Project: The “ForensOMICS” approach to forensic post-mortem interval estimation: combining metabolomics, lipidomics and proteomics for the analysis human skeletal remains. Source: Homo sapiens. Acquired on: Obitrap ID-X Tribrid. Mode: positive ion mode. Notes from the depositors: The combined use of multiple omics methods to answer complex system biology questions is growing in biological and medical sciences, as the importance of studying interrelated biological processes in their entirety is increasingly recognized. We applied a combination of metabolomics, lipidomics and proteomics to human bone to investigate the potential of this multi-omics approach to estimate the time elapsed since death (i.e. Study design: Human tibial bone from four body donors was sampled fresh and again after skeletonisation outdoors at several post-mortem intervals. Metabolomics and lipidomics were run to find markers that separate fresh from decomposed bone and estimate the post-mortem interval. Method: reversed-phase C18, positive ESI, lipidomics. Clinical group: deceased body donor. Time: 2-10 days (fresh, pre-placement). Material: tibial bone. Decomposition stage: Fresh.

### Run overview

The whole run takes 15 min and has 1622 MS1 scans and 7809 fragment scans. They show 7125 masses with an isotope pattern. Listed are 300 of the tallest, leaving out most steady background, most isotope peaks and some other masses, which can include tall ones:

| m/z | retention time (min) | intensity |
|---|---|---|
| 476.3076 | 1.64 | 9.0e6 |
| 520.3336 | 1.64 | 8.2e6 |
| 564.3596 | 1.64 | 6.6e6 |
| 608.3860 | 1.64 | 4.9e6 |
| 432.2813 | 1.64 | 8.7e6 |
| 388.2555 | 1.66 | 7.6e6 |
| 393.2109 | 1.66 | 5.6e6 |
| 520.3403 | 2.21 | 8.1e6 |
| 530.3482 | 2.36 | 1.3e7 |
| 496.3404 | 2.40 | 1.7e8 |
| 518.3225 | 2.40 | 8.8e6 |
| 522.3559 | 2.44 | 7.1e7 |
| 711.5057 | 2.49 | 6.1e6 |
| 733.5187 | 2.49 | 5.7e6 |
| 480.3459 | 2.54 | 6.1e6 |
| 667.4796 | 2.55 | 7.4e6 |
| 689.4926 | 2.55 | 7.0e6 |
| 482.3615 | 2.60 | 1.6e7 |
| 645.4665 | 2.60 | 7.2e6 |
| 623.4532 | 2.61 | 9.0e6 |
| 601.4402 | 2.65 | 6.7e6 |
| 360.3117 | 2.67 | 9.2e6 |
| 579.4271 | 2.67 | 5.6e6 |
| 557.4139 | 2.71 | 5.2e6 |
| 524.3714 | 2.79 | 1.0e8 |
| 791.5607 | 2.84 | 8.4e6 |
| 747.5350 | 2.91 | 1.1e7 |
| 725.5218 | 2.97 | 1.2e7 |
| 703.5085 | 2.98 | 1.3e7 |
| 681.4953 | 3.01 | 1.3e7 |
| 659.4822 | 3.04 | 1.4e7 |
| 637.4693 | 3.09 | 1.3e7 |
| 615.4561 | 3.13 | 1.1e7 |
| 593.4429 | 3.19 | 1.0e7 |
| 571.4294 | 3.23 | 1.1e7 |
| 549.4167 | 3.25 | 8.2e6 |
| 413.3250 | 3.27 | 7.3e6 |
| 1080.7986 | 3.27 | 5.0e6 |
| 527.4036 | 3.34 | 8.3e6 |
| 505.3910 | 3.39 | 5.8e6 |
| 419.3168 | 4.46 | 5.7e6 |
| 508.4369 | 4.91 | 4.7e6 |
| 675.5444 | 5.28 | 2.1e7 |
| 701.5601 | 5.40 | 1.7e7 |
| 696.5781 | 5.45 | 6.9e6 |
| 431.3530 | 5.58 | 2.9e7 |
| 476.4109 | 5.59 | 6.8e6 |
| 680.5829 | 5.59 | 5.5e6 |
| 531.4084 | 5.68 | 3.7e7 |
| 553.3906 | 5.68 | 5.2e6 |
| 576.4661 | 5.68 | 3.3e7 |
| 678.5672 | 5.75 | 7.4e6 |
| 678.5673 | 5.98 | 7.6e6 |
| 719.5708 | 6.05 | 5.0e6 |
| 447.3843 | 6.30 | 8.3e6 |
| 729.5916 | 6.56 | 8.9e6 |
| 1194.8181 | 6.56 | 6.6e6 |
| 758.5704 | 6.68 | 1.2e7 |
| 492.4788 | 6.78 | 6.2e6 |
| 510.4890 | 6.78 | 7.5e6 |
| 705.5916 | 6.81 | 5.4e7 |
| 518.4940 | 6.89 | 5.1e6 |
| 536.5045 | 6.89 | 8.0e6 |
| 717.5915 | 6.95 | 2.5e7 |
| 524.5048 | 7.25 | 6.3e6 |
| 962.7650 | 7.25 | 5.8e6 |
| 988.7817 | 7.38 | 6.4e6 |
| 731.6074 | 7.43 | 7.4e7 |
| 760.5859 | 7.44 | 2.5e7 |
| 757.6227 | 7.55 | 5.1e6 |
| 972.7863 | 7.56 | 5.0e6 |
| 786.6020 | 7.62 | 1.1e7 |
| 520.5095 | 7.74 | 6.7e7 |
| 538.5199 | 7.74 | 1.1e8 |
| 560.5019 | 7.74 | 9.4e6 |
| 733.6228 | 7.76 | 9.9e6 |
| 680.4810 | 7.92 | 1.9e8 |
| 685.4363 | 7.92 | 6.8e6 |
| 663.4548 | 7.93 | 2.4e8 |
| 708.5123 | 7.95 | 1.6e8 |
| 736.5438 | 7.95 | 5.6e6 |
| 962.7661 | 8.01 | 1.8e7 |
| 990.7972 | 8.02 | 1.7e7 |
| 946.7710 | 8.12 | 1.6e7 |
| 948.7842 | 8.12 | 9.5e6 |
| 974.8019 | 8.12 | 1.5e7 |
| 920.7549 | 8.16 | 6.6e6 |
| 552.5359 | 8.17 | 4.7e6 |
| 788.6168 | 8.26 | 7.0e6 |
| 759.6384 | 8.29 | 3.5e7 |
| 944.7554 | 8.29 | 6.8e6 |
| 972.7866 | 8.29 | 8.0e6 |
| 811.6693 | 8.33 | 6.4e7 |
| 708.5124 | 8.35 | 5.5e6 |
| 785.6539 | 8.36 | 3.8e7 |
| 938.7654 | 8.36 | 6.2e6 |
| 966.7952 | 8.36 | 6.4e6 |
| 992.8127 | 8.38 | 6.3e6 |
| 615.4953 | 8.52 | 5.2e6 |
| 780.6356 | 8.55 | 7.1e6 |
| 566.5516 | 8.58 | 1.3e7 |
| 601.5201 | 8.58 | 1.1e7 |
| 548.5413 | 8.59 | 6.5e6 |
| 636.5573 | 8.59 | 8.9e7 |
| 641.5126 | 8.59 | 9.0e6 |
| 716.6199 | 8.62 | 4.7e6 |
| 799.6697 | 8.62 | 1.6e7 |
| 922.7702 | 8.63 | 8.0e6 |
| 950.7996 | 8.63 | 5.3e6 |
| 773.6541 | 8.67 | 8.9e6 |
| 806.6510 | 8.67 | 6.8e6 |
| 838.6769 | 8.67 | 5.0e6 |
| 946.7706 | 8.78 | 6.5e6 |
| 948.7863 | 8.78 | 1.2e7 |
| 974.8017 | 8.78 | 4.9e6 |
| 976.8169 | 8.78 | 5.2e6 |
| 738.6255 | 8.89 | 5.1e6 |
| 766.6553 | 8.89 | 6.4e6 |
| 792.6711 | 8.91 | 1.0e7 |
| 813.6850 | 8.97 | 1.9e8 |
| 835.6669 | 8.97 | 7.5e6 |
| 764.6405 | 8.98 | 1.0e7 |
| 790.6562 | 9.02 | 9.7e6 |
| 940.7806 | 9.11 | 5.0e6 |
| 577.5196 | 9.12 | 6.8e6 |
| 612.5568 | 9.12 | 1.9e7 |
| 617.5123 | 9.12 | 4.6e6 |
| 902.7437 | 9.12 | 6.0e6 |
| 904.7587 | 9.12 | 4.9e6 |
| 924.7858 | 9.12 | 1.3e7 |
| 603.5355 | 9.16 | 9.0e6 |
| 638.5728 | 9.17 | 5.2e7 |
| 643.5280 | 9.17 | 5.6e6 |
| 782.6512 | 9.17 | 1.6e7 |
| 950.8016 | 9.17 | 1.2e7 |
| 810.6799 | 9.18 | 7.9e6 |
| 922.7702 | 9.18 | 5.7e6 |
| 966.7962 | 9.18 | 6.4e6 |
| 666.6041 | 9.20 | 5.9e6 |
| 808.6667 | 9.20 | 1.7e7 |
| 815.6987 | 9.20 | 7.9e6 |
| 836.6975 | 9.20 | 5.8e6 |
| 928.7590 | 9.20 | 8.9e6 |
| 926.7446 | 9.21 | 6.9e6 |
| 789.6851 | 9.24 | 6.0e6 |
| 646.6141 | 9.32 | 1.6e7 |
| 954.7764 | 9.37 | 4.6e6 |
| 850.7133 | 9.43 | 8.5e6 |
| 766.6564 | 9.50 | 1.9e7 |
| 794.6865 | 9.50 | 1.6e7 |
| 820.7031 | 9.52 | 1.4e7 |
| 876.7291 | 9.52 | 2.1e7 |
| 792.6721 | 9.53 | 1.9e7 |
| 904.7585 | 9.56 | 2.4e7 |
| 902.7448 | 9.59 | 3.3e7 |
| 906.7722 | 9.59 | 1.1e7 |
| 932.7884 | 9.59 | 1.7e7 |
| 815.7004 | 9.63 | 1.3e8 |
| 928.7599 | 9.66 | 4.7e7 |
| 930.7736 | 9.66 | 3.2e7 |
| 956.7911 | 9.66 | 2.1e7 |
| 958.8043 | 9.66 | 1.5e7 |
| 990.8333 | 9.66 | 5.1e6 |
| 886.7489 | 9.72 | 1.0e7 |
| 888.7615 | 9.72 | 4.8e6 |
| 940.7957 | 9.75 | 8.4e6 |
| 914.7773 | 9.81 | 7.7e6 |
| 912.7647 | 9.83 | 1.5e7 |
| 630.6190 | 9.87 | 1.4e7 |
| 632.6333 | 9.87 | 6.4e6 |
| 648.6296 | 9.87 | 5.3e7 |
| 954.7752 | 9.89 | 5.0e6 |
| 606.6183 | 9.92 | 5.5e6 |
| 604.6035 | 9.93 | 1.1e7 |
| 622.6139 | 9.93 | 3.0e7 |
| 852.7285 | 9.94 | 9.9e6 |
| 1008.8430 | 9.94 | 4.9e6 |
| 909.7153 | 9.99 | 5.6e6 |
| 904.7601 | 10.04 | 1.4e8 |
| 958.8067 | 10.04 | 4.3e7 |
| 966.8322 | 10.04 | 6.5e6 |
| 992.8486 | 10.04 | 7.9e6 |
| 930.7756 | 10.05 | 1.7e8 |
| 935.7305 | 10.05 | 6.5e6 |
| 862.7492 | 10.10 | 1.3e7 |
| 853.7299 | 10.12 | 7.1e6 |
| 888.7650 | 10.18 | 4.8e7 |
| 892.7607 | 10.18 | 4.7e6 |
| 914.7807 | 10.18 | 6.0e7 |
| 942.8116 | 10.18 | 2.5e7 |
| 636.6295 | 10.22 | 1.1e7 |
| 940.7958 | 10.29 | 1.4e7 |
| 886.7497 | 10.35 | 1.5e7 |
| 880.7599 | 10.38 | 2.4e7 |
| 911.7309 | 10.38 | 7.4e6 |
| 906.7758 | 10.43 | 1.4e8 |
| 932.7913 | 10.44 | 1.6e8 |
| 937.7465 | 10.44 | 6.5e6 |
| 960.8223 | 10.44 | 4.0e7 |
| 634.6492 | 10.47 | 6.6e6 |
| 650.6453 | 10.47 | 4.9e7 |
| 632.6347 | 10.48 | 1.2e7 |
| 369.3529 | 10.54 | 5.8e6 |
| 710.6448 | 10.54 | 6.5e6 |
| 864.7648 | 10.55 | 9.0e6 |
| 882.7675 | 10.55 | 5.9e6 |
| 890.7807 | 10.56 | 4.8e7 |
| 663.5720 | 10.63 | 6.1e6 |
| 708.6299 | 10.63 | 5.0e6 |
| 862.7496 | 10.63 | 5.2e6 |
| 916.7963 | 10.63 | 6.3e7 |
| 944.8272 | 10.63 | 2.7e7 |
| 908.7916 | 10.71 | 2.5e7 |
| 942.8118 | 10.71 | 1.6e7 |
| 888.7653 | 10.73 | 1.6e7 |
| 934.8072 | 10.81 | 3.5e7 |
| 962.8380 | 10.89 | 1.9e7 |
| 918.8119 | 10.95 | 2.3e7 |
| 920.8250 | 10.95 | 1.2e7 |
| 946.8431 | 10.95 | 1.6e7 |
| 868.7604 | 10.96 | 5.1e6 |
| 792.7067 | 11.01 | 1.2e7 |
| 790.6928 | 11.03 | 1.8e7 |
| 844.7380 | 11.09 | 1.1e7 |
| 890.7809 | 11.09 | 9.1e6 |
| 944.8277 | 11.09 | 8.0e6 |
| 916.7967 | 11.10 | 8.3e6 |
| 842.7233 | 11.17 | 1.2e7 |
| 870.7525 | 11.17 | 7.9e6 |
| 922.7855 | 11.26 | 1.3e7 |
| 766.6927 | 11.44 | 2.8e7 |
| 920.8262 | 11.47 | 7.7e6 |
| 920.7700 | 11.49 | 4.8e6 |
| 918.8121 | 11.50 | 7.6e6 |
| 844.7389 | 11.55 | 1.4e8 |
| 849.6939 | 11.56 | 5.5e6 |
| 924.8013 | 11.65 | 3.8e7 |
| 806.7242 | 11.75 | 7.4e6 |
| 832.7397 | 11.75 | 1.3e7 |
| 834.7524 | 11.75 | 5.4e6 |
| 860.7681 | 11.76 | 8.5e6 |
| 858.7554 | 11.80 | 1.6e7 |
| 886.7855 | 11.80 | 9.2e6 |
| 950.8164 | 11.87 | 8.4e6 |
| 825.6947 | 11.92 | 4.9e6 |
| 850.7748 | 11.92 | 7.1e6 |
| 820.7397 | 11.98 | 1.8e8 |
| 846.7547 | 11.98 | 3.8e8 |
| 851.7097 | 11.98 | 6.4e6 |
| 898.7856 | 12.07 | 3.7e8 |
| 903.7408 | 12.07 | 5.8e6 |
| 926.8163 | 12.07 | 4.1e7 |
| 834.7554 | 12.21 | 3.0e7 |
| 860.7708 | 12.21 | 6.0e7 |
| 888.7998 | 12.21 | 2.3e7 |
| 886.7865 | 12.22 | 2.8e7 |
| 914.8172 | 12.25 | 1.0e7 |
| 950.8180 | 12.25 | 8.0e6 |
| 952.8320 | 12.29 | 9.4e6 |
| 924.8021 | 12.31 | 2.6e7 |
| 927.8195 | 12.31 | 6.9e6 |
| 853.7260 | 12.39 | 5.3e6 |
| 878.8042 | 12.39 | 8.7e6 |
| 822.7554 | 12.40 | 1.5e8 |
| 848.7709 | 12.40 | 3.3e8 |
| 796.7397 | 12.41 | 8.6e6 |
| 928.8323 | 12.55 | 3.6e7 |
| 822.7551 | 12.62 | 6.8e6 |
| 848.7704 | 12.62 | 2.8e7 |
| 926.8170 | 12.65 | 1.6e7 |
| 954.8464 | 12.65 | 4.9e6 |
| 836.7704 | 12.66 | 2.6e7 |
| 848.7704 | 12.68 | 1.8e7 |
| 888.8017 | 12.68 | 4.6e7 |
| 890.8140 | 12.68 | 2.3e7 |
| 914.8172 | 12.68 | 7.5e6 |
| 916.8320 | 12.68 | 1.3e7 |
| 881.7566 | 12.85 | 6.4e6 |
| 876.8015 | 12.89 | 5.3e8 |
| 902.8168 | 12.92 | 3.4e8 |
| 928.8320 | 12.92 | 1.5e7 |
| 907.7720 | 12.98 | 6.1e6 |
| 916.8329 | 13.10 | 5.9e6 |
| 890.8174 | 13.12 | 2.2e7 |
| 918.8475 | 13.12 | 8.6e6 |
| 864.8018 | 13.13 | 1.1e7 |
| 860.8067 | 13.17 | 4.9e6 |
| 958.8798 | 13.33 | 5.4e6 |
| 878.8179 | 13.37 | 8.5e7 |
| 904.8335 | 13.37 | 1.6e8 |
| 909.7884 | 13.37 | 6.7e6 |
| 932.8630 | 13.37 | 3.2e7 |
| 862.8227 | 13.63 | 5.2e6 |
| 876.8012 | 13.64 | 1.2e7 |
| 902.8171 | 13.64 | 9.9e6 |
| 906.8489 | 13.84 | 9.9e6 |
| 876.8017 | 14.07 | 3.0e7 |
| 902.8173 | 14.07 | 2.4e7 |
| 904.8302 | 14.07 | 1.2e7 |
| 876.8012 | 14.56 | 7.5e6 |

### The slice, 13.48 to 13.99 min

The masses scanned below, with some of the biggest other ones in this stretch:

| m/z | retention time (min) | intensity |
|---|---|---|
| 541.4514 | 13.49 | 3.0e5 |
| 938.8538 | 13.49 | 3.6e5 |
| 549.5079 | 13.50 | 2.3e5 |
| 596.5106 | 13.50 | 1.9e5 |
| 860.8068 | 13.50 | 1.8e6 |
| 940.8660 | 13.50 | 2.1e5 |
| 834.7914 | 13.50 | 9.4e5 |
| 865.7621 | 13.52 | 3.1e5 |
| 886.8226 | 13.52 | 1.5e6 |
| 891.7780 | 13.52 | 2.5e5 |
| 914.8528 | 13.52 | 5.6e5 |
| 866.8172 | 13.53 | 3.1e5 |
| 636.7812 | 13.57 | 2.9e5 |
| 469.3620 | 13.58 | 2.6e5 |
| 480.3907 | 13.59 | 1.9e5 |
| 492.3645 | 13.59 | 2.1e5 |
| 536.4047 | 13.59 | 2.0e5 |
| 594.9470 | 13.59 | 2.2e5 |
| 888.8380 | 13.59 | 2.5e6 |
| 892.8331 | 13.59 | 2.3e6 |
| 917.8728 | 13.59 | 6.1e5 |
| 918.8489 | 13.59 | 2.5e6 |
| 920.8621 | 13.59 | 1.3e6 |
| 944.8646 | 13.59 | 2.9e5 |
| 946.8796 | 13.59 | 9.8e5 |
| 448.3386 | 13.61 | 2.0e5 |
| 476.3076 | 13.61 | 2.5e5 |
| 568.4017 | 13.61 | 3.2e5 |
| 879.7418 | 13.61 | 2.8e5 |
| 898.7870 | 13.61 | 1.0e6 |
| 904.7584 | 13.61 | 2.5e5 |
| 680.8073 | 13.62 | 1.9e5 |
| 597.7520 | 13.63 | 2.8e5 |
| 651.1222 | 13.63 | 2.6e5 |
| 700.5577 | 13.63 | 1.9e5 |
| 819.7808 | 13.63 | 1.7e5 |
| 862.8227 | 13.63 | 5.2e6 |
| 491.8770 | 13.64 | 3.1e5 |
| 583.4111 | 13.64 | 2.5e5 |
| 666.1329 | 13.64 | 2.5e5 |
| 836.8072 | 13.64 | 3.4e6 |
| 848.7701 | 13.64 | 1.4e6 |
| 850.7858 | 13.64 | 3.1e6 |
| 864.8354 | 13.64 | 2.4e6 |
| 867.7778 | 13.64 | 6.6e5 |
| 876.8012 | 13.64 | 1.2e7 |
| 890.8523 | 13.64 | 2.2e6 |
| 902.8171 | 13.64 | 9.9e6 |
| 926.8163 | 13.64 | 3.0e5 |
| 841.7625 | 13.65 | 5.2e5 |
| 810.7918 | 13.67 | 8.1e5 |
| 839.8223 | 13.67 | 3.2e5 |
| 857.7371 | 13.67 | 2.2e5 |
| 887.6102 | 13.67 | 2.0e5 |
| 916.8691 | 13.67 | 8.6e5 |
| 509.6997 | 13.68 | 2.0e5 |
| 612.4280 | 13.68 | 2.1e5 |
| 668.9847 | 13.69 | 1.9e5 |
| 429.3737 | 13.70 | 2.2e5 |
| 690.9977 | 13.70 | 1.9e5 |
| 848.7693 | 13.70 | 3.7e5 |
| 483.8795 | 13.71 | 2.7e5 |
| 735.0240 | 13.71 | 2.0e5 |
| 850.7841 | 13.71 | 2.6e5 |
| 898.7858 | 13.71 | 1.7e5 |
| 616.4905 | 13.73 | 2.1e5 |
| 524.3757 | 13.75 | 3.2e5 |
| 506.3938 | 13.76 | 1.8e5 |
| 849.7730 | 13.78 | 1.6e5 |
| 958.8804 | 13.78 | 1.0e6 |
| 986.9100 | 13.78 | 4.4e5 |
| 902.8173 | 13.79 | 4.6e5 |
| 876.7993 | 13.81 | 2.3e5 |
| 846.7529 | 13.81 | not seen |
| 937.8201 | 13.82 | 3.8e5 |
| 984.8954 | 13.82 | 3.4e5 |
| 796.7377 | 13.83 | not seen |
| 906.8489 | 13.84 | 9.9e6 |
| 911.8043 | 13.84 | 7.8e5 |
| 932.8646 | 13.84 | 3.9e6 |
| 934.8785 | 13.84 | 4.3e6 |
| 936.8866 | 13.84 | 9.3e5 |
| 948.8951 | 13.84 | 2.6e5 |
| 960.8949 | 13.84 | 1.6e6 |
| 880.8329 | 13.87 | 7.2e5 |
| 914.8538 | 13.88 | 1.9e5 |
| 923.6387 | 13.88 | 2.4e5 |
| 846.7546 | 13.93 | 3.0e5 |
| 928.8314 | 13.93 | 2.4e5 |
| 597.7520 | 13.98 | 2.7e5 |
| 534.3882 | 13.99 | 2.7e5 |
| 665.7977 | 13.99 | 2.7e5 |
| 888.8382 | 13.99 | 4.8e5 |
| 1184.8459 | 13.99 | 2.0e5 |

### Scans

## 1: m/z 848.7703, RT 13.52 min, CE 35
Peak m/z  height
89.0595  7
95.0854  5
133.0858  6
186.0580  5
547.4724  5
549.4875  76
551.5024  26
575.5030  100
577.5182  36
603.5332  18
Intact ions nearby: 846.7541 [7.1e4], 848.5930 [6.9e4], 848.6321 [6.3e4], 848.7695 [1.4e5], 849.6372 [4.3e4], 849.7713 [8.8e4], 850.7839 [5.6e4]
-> [M+NH4]+ of TG 50:2, C53H98O6 (rule-based lipid annotation). Only the total of carbons and double bonds is known.
Peak formulas, by exact mass: 95.0854 = C7H11+; 547.4724 = C35H63O4+; 549.4875 = C35H65O4+; 551.5024 = C35H67O4+; 575.5030 = C37H67O4+; 577.5182 = C37H69O4+; 603.5332 = C39H71O4+

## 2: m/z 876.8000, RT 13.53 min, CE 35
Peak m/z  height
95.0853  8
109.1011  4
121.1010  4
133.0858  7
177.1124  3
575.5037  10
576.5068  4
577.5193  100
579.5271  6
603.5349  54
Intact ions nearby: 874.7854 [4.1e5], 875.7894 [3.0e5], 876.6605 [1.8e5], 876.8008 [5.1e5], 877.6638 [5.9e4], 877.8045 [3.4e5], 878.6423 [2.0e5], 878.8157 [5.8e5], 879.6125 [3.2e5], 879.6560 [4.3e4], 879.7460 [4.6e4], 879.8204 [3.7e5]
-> Lipid: TG 52:2 (C55H102O6, [M+NH4]+). Only the total of carbons and double bonds is known.
Peak formulas, by exact mass: 95.0853 = C7H11+; 109.1011 = C8H13+; 121.1010 = C9H13+; 575.5037 = C37H67O4+; 577.5193 = C37H69O4+; 603.5349 = C39H71O4+

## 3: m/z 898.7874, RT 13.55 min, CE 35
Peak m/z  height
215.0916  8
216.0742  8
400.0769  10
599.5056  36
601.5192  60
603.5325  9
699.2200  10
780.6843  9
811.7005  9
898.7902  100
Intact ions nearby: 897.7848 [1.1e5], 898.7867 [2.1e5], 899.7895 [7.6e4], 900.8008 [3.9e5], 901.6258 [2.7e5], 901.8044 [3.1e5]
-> Tentative composition C57H104NO6+.
Peak formulas, by exact mass: 215.0916 = C10H15O5+; 601.5192 = C39H69O4+; 603.5325 = C39H71O4+; 780.6843 = C51H90NO4+; 898.7902 = C57H104NO6+ (precursor)

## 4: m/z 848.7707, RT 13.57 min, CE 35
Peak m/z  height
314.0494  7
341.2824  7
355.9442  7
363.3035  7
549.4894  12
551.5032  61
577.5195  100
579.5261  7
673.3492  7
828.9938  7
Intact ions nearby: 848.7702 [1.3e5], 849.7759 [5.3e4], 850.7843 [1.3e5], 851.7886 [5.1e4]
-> Tentative composition C53H102NO6+.
Peak formulas, by exact mass: 341.2824 = C24H37O+; 363.3035 = C27H39+; 549.4894 = C35H65O4+; 551.5032 = C35H67O4+; 577.5195 = C37H69O4+

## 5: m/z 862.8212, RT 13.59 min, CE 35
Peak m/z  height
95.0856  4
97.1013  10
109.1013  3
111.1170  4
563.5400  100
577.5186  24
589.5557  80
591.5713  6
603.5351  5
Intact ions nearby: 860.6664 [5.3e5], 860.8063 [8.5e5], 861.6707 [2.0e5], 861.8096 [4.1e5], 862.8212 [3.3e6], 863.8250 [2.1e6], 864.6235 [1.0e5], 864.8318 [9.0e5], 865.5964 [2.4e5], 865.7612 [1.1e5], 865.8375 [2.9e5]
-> Tentative composition C55H108NO5+.
Peak formulas, by exact mass: 95.0856 = C7H11+; 97.1013 = C7H13+; 563.5400 = C37H71O3+; 577.5186 = C37H69O4+; 589.5557 = C39H73O3+; 591.5713 = C39H75O3+

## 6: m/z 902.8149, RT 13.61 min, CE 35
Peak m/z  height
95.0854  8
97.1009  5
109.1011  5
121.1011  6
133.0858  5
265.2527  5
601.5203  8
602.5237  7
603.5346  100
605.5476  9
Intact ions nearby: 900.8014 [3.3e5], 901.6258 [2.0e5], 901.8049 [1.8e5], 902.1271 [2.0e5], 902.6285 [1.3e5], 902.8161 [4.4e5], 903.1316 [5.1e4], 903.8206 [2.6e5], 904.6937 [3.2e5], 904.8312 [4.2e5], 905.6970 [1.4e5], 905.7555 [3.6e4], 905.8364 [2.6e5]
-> triacylglycerol; TG 54:3; C57H104O6; [M+NH4]+. Sum composition; the individual chains are not resolved.
Peak formulas, by exact mass: 95.0854 = C7H11+; 97.1009 = C7H13+; 109.1011 = C8H13+; 121.1011 = C9H13+; 265.2527 = C18H33O+; 601.5203 = C39H69O4+; 603.5346 = C39H71O4+; 605.5476 = C39H73O4+

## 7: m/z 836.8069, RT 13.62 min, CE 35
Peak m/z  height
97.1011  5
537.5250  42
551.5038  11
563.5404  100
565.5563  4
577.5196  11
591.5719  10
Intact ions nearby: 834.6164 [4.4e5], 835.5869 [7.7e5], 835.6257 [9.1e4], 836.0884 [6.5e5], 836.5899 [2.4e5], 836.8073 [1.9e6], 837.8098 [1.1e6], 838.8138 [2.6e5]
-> Tentative composition C53H106NO5+.
Peak formulas, by exact mass: 97.1011 = C7H13+; 537.5250 = C35H69O3+; 551.5038 = C35H67O4+; 563.5404 = C37H71O3+; 565.5563 = C37H73O3+; 591.5719 = C39H75O3+

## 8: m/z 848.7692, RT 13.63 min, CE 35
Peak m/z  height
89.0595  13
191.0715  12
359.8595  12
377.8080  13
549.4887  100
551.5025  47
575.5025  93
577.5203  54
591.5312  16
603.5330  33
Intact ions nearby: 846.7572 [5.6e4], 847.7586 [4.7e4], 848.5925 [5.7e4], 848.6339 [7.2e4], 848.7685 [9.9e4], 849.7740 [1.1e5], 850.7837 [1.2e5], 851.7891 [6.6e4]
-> Tentative composition C53H102NO6+.
Peak formulas, by exact mass: 549.4887 = C35H65O4+; 551.5025 = C35H67O4+; 575.5025 = C37H67O4+; 577.5203 = C37H69O4+; 603.5330 = C39H71O4+

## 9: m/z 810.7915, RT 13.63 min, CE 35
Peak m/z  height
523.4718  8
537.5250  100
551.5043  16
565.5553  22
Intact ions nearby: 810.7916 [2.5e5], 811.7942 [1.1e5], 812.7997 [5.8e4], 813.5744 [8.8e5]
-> Tentative composition C51H104NO5+.
Peak formulas, by exact mass: 537.5250 = C35H69O3+; 565.5553 = C37H73O3+

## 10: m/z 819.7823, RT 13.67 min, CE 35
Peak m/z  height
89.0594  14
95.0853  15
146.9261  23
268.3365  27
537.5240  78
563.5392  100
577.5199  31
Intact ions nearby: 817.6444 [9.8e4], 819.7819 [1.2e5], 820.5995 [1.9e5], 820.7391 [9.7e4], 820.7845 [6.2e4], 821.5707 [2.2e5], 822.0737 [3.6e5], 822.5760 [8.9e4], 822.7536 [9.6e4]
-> Comes out with scan 7, and together they fit one molecule, C53H102O5, as [M+NH4]+ there and [M+H]+ here. So this ion is probably C53H103O5+.
Peak formulas, by exact mass: 95.0853 = C7H11+; 537.5240 = C35H69O3+; 563.5392 = C37H71O3+; 577.5199 = C37H69O4+

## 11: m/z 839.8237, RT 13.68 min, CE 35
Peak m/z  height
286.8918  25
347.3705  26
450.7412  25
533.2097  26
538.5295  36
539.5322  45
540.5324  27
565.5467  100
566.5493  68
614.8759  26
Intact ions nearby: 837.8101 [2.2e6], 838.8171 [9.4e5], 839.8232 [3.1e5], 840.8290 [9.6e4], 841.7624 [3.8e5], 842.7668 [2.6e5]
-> Tentative composition C53H108NO5+. What was isolated is the M+1 isotope of that ion.

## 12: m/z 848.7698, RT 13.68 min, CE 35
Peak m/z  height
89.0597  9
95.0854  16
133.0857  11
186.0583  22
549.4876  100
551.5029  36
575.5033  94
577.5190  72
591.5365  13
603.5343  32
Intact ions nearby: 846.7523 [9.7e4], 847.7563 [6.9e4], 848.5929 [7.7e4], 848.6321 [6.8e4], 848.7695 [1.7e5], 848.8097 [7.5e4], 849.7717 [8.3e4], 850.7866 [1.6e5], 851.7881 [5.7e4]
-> Tentative composition C53H102NO6+.
Peak formulas, by exact mass: 95.0854 = C7H11+; 549.4876 = C35H65O4+; 551.5029 = C35H67O4+; 575.5033 = C37H67O4+; 577.5190 = C37H69O4+; 591.5365 = C38H71O4+; 603.5343 = C39H71O4+

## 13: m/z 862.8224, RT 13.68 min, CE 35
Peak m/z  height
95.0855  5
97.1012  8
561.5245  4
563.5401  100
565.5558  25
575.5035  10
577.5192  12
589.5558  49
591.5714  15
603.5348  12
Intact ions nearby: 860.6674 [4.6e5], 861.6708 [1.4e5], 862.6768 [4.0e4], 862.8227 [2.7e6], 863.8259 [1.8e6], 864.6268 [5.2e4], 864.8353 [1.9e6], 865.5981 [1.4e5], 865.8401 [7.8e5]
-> Tentative composition C55H108NO5+.
Peak formulas, by exact mass: 95.0855 = C7H11+; 97.1012 = C7H13+; 561.5245 = C37H69O3+; 563.5401 = C37H71O3+; 565.5558 = C37H73O3+; 577.5192 = C37H69O4+; 589.5558 = C39H73O3+; 591.5714 = C39H75O3+

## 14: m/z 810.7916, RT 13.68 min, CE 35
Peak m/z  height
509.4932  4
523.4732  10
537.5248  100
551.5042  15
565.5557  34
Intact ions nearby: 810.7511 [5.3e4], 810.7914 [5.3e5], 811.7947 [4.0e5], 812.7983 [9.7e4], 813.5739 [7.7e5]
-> Tentative composition C51H104NO5+.
Peak formulas, by exact mass: 509.4932 = C33H65O3+; 537.5248 = C35H69O3+; 565.5557 = C37H73O3+

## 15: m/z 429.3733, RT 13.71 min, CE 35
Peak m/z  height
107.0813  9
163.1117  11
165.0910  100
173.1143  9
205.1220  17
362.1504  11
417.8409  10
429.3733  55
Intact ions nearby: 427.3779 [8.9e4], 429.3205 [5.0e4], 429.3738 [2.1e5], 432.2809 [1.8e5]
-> The ion is C29H49O2+. (p = 0.95). Class: Prenol lipids.
Peak formulas, by exact mass: 163.1117 = C11H15O+; 165.0910 = C10H13O2+; 205.1220 = C13H17O2+; 429.3733 = C29H49O2+ (precursor)
Chance of each structure: Cc1c(C)c2c(c(C)c1O)CCC(C)(C=CCC(C)CCCC(C)CCCC(C)C)O2 as [M+H]+ 0.25; 13-hydroxy-alpha-tocopherol, Cc1c(C)c2c(c(C)c1O)CCC(C)(CCCC(C)CCCC(C)CCCC(C)CO)O2 as [M+H-H2O]+ 0.05; C=C(C)C(CCC(C)CCCC(C)C)CCC1(C)CCc2c(C)c(O)c(C)c(C)c2O1 as [M+H]+ 0.04; Cc1c(C)c2c(c(C)c1O)CCC(C)(CCCC(C)CCCC(C)CCCC(C)(C)O)O2 as [M+H-H2O]+ 0.04; other 0.62

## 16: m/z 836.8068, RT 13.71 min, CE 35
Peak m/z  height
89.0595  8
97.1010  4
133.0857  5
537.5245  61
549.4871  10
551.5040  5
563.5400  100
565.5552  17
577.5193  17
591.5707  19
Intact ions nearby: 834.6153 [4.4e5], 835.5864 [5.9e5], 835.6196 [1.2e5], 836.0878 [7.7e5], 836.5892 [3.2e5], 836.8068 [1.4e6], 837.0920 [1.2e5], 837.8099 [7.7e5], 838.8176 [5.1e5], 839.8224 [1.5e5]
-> Appears at about the same time as scan 10, and the two masses fit one molecule, C53H102O5, as [M+H]+ there and [M+NH4]+ here. So this ion is probably C53H106NO5+.
Peak formulas, by exact mass: 97.1010 = C7H13+; 537.5245 = C35H69O3+; 551.5040 = C35H67O4+; 563.5400 = C37H71O3+; 565.5552 = C37H73O3+; 591.5707 = C39H75O3+

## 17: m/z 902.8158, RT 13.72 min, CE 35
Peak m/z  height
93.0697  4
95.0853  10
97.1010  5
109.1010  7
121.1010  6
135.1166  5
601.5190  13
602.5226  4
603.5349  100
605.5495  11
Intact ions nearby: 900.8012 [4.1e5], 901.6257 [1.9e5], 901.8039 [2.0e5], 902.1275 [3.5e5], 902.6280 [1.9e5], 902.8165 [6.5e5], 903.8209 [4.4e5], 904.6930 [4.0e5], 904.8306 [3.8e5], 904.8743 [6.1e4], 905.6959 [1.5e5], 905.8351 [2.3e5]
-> triacylglycerol; TG 54:3; C57H104O6; [M+NH4]+.
Peak formulas, by exact mass: 93.0697 = C7H9+; 95.0853 = C7H11+; 97.1010 = C7H13+; 109.1010 = C8H13+; 121.1010 = C9H13+; 135.1166 = C10H15+; 601.5190 = C39H69O4+; 603.5349 = C39H71O4+; 605.5495 = C39H73O4+

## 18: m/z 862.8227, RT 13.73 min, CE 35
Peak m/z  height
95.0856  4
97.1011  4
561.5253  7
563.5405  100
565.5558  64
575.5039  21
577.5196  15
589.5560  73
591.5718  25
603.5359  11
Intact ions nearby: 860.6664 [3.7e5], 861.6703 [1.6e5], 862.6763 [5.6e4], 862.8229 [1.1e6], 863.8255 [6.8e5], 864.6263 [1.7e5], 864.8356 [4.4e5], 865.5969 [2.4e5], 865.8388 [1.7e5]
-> Tentative composition C55H108NO5+.
Peak formulas, by exact mass: 97.1011 = C7H13+; 561.5253 = C37H69O3+; 563.5405 = C37H71O3+; 565.5558 = C37H73O3+; 577.5196 = C37H69O4+; 589.5560 = C39H73O3+; 591.5718 = C39H75O3+

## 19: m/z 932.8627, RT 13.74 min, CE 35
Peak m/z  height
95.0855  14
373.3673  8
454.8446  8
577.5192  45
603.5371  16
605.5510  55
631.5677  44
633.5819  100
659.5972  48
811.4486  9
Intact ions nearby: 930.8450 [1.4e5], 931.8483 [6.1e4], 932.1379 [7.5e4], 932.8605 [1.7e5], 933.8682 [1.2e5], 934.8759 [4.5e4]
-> [M+NH4]+ of TG 56:2, C59H110O6 (rule-based lipid annotation).
Peak formulas, by exact mass: 95.0855 = C7H11+; 373.3673 = C23H49O3+; 577.5192 = C37H69O4+; 605.5510 = C39H73O4+; 631.5677 = C41H75O4+; 633.5819 = C41H77O4+; 659.5972 = C43H79O4+

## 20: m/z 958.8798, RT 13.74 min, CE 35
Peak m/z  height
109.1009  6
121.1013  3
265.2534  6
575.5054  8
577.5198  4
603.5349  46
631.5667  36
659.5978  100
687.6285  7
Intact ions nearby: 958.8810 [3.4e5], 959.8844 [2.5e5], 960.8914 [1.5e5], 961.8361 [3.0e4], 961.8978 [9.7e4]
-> triacylglycerol; TG 58:3; C61H112O6; [M+NH4]+. Only the total of carbons and double bonds is known.
Peak formulas, by exact mass: 109.1009 = C8H13+; 265.2534 = C18H33O+; 577.5198 = C37H69O4+; 603.5349 = C39H71O4+; 631.5667 = C41H75O4+; 659.5978 = C43H79O4+; 687.6285 = C45H83O4+

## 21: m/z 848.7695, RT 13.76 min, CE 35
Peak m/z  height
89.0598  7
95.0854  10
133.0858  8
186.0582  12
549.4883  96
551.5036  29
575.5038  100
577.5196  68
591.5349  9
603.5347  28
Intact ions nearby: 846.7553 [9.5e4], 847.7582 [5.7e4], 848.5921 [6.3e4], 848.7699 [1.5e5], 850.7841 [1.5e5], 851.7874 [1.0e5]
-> Level 3: TG 50:2 | C53H98O6 | [M+NH4]+.
Peak formulas, by exact mass: 95.0854 = C7H11+; 549.4883 = C35H65O4+; 551.5036 = C35H67O4+; 575.5038 = C37H67O4+; 577.5196 = C37H69O4+; 591.5349 = C38H71O4+; 603.5347 = C39H71O4+

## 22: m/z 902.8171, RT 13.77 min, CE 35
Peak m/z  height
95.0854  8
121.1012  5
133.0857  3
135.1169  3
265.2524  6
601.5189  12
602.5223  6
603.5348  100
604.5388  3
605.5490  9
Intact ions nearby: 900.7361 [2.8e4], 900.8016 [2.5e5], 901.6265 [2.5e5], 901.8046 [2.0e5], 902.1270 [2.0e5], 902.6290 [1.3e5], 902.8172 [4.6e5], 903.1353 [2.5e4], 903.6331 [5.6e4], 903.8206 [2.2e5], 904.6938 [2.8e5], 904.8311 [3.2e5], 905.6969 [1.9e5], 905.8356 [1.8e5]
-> Level 3: TG 54:3 | C57H104O6 | [M+NH4]+.
Peak formulas, by exact mass: 95.0854 = C7H11+; 121.1012 = C9H13+; 265.2524 = C18H33O+; 601.5189 = C39H69O4+; 603.5348 = C39H71O4+; 605.5490 = C39H73O4+

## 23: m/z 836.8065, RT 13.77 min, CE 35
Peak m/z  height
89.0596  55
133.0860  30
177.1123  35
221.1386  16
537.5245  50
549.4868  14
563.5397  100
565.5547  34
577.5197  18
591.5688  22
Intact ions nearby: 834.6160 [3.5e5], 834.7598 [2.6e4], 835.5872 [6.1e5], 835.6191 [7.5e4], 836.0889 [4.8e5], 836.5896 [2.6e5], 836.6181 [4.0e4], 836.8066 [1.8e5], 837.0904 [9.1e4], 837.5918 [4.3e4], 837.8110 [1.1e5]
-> Comes out with scan 10, and together they fit one molecule, C53H102O5, as [M+H]+ there and [M+NH4]+ here. That would make the ion C53H106NO5+.
Peak formulas, by exact mass: 537.5245 = C35H69O3+; 563.5397 = C37H71O3+; 565.5547 = C37H73O3+; 591.5688 = C39H75O3+

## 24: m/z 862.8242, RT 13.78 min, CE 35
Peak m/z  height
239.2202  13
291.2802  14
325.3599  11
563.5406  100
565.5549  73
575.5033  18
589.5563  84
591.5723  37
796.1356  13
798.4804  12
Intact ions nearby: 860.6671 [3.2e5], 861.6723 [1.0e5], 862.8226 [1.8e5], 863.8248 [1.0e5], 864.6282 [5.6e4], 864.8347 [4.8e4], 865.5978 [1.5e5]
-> Tentative composition C55H108NO5+.
Peak formulas, by exact mass: 563.5406 = C37H71O3+; 565.5549 = C37H73O3+; 589.5563 = C39H73O3+; 591.5723 = C39H75O3+

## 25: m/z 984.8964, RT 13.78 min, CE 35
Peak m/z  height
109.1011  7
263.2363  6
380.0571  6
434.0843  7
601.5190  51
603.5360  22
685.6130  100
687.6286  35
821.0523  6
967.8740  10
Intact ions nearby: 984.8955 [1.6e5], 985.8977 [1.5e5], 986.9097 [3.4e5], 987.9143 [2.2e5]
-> triacylglycerol; TG 60:4; C63H114O6; [M+NH4]+. Sum composition; the individual chains are not resolved.
Peak formulas, by exact mass: 109.1011 = C8H13+; 263.2363 = C18H31O+; 601.5190 = C39H69O4+; 603.5360 = C39H71O4+; 685.6130 = C45H81O4+; 687.6286 = C45H83O4+

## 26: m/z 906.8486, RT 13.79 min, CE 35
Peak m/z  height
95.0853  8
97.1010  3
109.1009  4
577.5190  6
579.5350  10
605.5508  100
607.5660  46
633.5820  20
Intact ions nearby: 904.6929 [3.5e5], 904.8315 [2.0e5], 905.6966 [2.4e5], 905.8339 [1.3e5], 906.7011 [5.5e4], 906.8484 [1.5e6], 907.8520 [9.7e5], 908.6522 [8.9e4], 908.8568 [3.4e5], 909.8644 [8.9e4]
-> Lipid: TG 54:1 (C57H108O6, [M+NH4]+).
Peak formulas, by exact mass: 95.0853 = C7H11+; 109.1009 = C8H13+; 577.5190 = C37H69O4+; 579.5350 = C37H71O4+; 605.5508 = C39H73O4+; 607.5660 = C39H75O4+; 633.5820 = C41H77O4+

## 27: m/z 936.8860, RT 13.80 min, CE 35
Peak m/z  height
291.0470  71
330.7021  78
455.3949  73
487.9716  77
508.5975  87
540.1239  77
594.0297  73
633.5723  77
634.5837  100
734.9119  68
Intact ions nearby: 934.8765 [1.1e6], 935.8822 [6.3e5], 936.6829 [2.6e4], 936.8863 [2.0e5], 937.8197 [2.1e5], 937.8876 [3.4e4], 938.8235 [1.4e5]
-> Tentative composition C59H116NO6+. What was isolated is the M+2 isotope of that ion.

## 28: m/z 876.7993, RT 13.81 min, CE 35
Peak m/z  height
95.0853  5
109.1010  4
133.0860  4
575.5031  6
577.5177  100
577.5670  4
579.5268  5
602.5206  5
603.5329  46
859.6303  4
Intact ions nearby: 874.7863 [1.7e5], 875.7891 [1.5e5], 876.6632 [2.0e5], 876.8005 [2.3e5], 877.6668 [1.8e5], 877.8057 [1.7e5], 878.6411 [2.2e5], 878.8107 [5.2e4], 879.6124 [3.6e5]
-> Lipid: TG 52:2 (C55H102O6, [M+NH4]+).
Peak formulas, by exact mass: 95.0853 = C7H11+; 109.1010 = C8H13+; 575.5031 = C37H67O4+; 577.5177 = C37H69O4+; 603.5329 = C39H71O4+

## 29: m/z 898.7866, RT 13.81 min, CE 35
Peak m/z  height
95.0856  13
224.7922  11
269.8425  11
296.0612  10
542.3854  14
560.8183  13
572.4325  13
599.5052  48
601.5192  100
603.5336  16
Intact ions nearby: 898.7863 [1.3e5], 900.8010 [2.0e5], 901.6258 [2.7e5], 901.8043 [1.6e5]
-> Ion C57H104NO6+, likely [M+NH4]+ of C57H100O6; structure open. (p = 1.00). Class: Glycerolipids.
Peak formulas, by exact mass: 95.0856 = C7H11+; 572.4325 = C35H58NO5+; 599.5052 = C39H67O4+; 601.5192 = C39H69O4+; 603.5336 = C39H71O4+

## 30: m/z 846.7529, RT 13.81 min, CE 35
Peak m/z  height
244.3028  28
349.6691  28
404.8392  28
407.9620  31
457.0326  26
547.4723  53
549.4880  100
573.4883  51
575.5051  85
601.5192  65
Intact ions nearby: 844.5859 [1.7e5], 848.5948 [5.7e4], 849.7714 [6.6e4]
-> Level 3: TG 50:3 | C53H96O6 | [M+NH4]+. Sum composition; the individual chains are not resolved.
Peak formulas, by exact mass: 547.4723 = C35H63O4+; 549.4880 = C35H65O4+; 573.4883 = C37H65O4+; 575.5051 = C37H67O4+; 601.5192 = C39H69O4+

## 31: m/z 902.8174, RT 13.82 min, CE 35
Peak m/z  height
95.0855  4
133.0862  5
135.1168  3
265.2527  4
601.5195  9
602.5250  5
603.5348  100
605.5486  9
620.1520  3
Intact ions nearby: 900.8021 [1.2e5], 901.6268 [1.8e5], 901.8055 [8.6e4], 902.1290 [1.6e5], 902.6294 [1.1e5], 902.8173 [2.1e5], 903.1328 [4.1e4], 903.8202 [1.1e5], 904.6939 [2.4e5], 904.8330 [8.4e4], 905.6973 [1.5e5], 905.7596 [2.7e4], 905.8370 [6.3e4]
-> Ion C57H108NO6+, likely [M+NH4]+ of C57H104O6; structure open. (p = 0.94).
Peak formulas, by exact mass: 95.0855 = C7H11+; 601.5195 = C39H69O4+; 603.5348 = C39H71O4+; 605.5486 = C39H73O4+

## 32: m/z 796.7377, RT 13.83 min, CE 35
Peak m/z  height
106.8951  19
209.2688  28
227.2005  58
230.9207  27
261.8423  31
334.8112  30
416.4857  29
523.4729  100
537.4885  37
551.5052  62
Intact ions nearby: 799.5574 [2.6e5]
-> Level 3: TG 46:0 | C49H94O6 | [M+NH4]+.
Peak formulas, by exact mass: 227.2005 = C14H27O2+; 523.4729 = C33H63O4+; 537.4885 = C34H65O4+; 551.5052 = C35H67O4+

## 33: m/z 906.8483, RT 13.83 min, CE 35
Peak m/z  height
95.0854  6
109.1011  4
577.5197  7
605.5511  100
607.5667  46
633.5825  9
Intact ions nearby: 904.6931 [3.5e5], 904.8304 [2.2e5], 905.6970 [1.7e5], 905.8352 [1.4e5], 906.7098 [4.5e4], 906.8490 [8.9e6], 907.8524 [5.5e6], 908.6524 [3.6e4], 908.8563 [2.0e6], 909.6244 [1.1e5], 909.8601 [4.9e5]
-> Lipid: TG 54:1 (C57H108O6, [M+NH4]+).
Peak formulas, by exact mass: 95.0854 = C7H11+; 577.5197 = C37H69O4+; 605.5511 = C39H73O4+; 607.5667 = C39H75O4+; 633.5825 = C41H77O4+

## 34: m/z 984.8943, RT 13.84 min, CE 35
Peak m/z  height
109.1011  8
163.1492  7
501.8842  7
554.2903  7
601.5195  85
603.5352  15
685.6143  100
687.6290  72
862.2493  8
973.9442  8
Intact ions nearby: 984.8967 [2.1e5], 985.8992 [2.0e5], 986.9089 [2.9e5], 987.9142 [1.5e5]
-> Ion C63H118NO6+, likely [M+NH4]+ of C63H114O6; structure open. (p = 0.94).
Peak formulas, by exact mass: 109.1011 = C8H13+; 601.5195 = C39H69O4+; 603.5352 = C39H71O4+; 685.6143 = C45H81O4+; 687.6290 = C45H83O4+

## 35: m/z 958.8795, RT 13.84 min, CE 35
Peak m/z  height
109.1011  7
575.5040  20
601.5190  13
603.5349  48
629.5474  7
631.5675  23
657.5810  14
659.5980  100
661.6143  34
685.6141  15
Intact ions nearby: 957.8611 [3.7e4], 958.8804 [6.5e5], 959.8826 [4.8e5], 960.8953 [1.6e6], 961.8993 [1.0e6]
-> triacylglycerol; TG 58:3; C61H112O6; [M+NH4]+. Only the total of carbons and double bonds is known.
Peak formulas, by exact mass: 109.1011 = C8H13+; 575.5040 = C37H67O4+; 601.5190 = C39H69O4+; 603.5349 = C39H71O4+; 629.5474 = C41H73O4+; 631.5675 = C41H75O4+; 657.5810 = C43H77O4+; 659.5980 = C43H79O4+; 661.6143 = C43H81O4+; 685.6141 = C45H81O4+

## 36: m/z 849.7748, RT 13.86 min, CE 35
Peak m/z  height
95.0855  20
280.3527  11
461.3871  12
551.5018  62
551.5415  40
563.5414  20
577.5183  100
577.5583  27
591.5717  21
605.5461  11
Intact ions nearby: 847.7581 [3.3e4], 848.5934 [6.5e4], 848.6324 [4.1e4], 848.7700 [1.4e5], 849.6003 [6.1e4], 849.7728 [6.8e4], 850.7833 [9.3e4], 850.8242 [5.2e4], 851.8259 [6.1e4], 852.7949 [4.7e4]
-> Tentative composition C53H102NO6+.

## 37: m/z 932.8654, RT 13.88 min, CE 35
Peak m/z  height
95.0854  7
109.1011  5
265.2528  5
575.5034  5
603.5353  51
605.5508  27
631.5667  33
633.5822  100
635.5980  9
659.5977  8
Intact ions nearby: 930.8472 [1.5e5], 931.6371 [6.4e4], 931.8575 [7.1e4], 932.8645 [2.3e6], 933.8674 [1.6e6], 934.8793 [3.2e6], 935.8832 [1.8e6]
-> triacylglycerol; TG 56:2; C59H110O6; [M+NH4]+.
Peak formulas, by exact mass: 95.0854 = C7H11+; 109.1011 = C8H13+; 265.2528 = C18H33O+; 575.5034 = C37H67O4+; 603.5353 = C39H71O4+; 605.5508 = C39H73O4+; 631.5667 = C41H75O4+; 633.5822 = C41H77O4+; 635.5980 = C41H79O4+; 659.5977 = C43H79O4+

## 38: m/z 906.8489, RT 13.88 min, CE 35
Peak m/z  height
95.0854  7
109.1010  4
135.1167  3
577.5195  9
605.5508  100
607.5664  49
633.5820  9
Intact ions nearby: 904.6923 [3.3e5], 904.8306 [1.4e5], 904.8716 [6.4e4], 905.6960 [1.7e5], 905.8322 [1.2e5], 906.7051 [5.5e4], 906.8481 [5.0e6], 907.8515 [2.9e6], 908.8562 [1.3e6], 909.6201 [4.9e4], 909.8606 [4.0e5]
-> Level 3: TG 54:1 | C57H108O6 | [M+NH4]+.
Peak formulas, by exact mass: 95.0854 = C7H11+; 109.1010 = C8H13+; 577.5195 = C37H69O4+; 605.5508 = C39H73O4+; 607.5664 = C39H75O4+; 633.5820 = C41H77O4+

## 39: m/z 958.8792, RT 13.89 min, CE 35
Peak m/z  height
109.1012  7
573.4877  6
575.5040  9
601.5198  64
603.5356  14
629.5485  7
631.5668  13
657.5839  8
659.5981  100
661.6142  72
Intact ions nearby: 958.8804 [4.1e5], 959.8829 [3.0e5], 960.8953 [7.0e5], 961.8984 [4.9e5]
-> triacylglycerol; TG 58:3; C61H112O6; [M+NH4]+.
Peak formulas, by exact mass: 109.1012 = C8H13+; 573.4877 = C37H65O4+; 575.5040 = C37H67O4+; 601.5198 = C39H69O4+; 603.5356 = C39H71O4+; 629.5485 = C41H73O4+; 631.5668 = C41H75O4+; 659.5981 = C43H79O4+; 661.6142 = C43H81O4+

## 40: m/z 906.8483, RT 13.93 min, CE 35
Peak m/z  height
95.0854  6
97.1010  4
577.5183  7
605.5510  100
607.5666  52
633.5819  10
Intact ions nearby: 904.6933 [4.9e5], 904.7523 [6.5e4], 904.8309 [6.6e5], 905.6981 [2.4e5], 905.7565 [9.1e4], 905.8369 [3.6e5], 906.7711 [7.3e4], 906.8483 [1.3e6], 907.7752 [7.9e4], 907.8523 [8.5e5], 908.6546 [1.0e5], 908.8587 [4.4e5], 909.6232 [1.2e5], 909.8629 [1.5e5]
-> Level 3: TG 54:1 | C57H108O6 | [M+NH4]+.
Peak formulas, by exact mass: 95.0854 = C7H11+; 577.5183 = C37H69O4+; 605.5510 = C39H73O4+; 607.5666 = C39H75O4+; 633.5819 = C41H77O4+

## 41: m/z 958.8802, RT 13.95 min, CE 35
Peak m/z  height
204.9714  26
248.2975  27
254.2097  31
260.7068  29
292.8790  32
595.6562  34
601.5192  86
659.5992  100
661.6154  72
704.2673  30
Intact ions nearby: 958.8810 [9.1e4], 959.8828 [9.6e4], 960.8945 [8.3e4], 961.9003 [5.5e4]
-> [M+NH4]+ of TG 58:3, C61H112O6 (rule-based lipid annotation).
Peak formulas, by exact mass: 601.5192 = C39H69O4+; 659.5992 = C43H79O4+

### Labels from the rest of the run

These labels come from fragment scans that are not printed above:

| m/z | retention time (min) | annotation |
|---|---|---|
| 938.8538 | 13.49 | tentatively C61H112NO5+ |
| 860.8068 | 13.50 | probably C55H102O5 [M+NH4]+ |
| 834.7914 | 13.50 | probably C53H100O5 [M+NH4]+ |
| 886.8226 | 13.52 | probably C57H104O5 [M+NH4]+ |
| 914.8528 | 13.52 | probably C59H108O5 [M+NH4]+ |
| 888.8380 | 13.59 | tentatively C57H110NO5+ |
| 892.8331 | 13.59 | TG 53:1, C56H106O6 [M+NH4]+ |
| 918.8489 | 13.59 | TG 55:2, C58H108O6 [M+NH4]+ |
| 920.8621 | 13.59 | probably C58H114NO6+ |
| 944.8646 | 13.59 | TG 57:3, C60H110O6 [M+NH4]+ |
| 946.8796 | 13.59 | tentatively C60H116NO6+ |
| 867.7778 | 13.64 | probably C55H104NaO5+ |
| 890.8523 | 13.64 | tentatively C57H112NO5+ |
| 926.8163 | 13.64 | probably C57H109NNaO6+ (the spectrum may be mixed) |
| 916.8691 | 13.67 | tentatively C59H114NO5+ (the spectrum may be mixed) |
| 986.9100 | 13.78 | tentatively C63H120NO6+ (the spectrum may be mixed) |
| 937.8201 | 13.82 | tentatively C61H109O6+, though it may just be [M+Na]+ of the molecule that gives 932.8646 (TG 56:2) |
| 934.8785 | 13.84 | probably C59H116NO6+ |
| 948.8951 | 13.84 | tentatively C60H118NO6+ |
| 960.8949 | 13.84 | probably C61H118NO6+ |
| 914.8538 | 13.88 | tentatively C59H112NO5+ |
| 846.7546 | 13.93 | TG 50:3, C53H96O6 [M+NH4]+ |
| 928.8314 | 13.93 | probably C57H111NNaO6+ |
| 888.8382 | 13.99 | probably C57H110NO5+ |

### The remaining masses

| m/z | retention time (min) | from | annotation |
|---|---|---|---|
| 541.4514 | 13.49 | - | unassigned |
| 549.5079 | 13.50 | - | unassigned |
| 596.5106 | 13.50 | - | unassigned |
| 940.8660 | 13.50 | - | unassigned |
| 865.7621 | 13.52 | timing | probably [M+Na]+ of the molecule that gives 860.8068 (C55H102O5) |
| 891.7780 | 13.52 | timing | probably [M+Na]+ of the molecule that gives 886.8226 (C57H104O5) |
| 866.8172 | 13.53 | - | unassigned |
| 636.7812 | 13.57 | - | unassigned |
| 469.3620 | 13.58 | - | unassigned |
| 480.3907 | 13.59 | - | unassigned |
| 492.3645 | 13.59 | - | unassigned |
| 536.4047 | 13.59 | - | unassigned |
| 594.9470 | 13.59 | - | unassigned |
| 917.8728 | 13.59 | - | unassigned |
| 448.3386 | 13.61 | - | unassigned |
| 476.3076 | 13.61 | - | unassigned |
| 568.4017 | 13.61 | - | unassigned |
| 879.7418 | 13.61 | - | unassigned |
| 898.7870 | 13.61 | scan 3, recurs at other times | tentatively C57H104NO6+ (perhaps background, or a peak's tail) |
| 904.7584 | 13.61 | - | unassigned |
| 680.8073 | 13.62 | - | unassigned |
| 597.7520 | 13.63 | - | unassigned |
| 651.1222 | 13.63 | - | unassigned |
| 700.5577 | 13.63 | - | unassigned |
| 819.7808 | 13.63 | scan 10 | probably C53H102O5 [M+H]+ |
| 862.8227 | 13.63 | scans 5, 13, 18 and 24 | tentatively C55H108NO5+ |
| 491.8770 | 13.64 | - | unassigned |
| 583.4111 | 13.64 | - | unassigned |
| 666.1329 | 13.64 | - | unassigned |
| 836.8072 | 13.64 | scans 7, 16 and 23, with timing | probably [M+NH4]+ of the molecule that gives 819.7808 (C53H102O5) |
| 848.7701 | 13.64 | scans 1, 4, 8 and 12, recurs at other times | TG 50:2, C53H98O6 [M+NH4]+ (perhaps background, or a peak's tail) |
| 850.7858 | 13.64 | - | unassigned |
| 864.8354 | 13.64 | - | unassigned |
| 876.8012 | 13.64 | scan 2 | TG 52:2, C55H102O6 [M+NH4]+ |
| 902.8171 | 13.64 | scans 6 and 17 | TG 54:3, C57H104O6 [M+NH4]+ |
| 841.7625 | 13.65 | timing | probably [M+Na]+ of the molecule that gives 819.7808 (C53H102O5) |
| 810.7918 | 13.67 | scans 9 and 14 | tentatively C51H104NO5+ |
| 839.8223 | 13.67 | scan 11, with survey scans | probably an isotope peak of 836.8072 |
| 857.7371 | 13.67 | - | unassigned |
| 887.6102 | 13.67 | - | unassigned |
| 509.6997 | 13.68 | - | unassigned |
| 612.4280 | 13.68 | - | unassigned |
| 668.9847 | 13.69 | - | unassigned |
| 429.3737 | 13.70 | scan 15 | C29H49O2+ |
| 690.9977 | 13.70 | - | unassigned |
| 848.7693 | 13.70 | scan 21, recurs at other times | TG 50:2, C53H98O6 [M+NH4]+ (perhaps background, or a peak's tail) |
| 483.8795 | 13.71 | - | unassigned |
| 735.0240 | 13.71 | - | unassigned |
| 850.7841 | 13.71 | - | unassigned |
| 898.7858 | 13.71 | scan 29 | probably C57H100O6 [M+NH4]+ |
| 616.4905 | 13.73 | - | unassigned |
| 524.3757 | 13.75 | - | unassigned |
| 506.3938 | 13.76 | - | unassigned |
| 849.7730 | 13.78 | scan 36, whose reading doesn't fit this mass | unassigned |
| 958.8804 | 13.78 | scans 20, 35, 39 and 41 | TG 58:3, C61H112O6 [M+NH4]+ |
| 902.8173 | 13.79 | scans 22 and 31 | TG 54:3, C57H104O6 [M+NH4]+ |
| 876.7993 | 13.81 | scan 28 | TG 52:2, C55H102O6 [M+NH4]+ |
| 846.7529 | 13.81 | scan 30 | TG 50:3, C53H96O6 [M+NH4]+ (not in the survey scan, so doubtful) |
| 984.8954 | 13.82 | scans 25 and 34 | TG 60:4, C63H114O6 [M+NH4]+ |
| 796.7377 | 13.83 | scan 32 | TG 46:0, C49H94O6 [M+NH4]+ (not in the survey scan, so doubtful) |
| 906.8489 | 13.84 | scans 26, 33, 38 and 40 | TG 54:1, C57H108O6 [M+NH4]+ |
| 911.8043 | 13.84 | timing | probably [M+Na]+ of the molecule that gives 906.8489 (TG 54:1) |
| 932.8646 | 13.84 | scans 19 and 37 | TG 56:2, C59H110O6 [M+NH4]+ |
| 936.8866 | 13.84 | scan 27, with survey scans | probably an isotope peak of 934.8785 |
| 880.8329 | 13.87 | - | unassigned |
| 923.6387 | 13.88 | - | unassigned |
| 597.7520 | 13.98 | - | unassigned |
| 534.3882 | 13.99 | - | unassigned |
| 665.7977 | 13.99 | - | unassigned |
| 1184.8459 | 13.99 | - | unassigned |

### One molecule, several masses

- At 13.50 min, 2 masses probably come from one molecule, C55H102O5: 860.8068 [M+NH4]+ and 865.7621 [M+Na]+.
- At 13.52 min, 2 masses probably come from one molecule, C57H104O5: 886.8226 [M+NH4]+ and 891.7780 [M+Na]+.
- At 13.63 min, 3 masses probably come from one molecule, C53H102O5: 819.7808 [M+H]+, 841.7625 [M+Na]+ and 836.8072 [M+NH4]+.
- At 13.84 min, 2 masses probably come from one molecule, TG 54:1 (C57H108O6): 906.8489 [M+NH4]+ and 911.8043 [M+Na]+.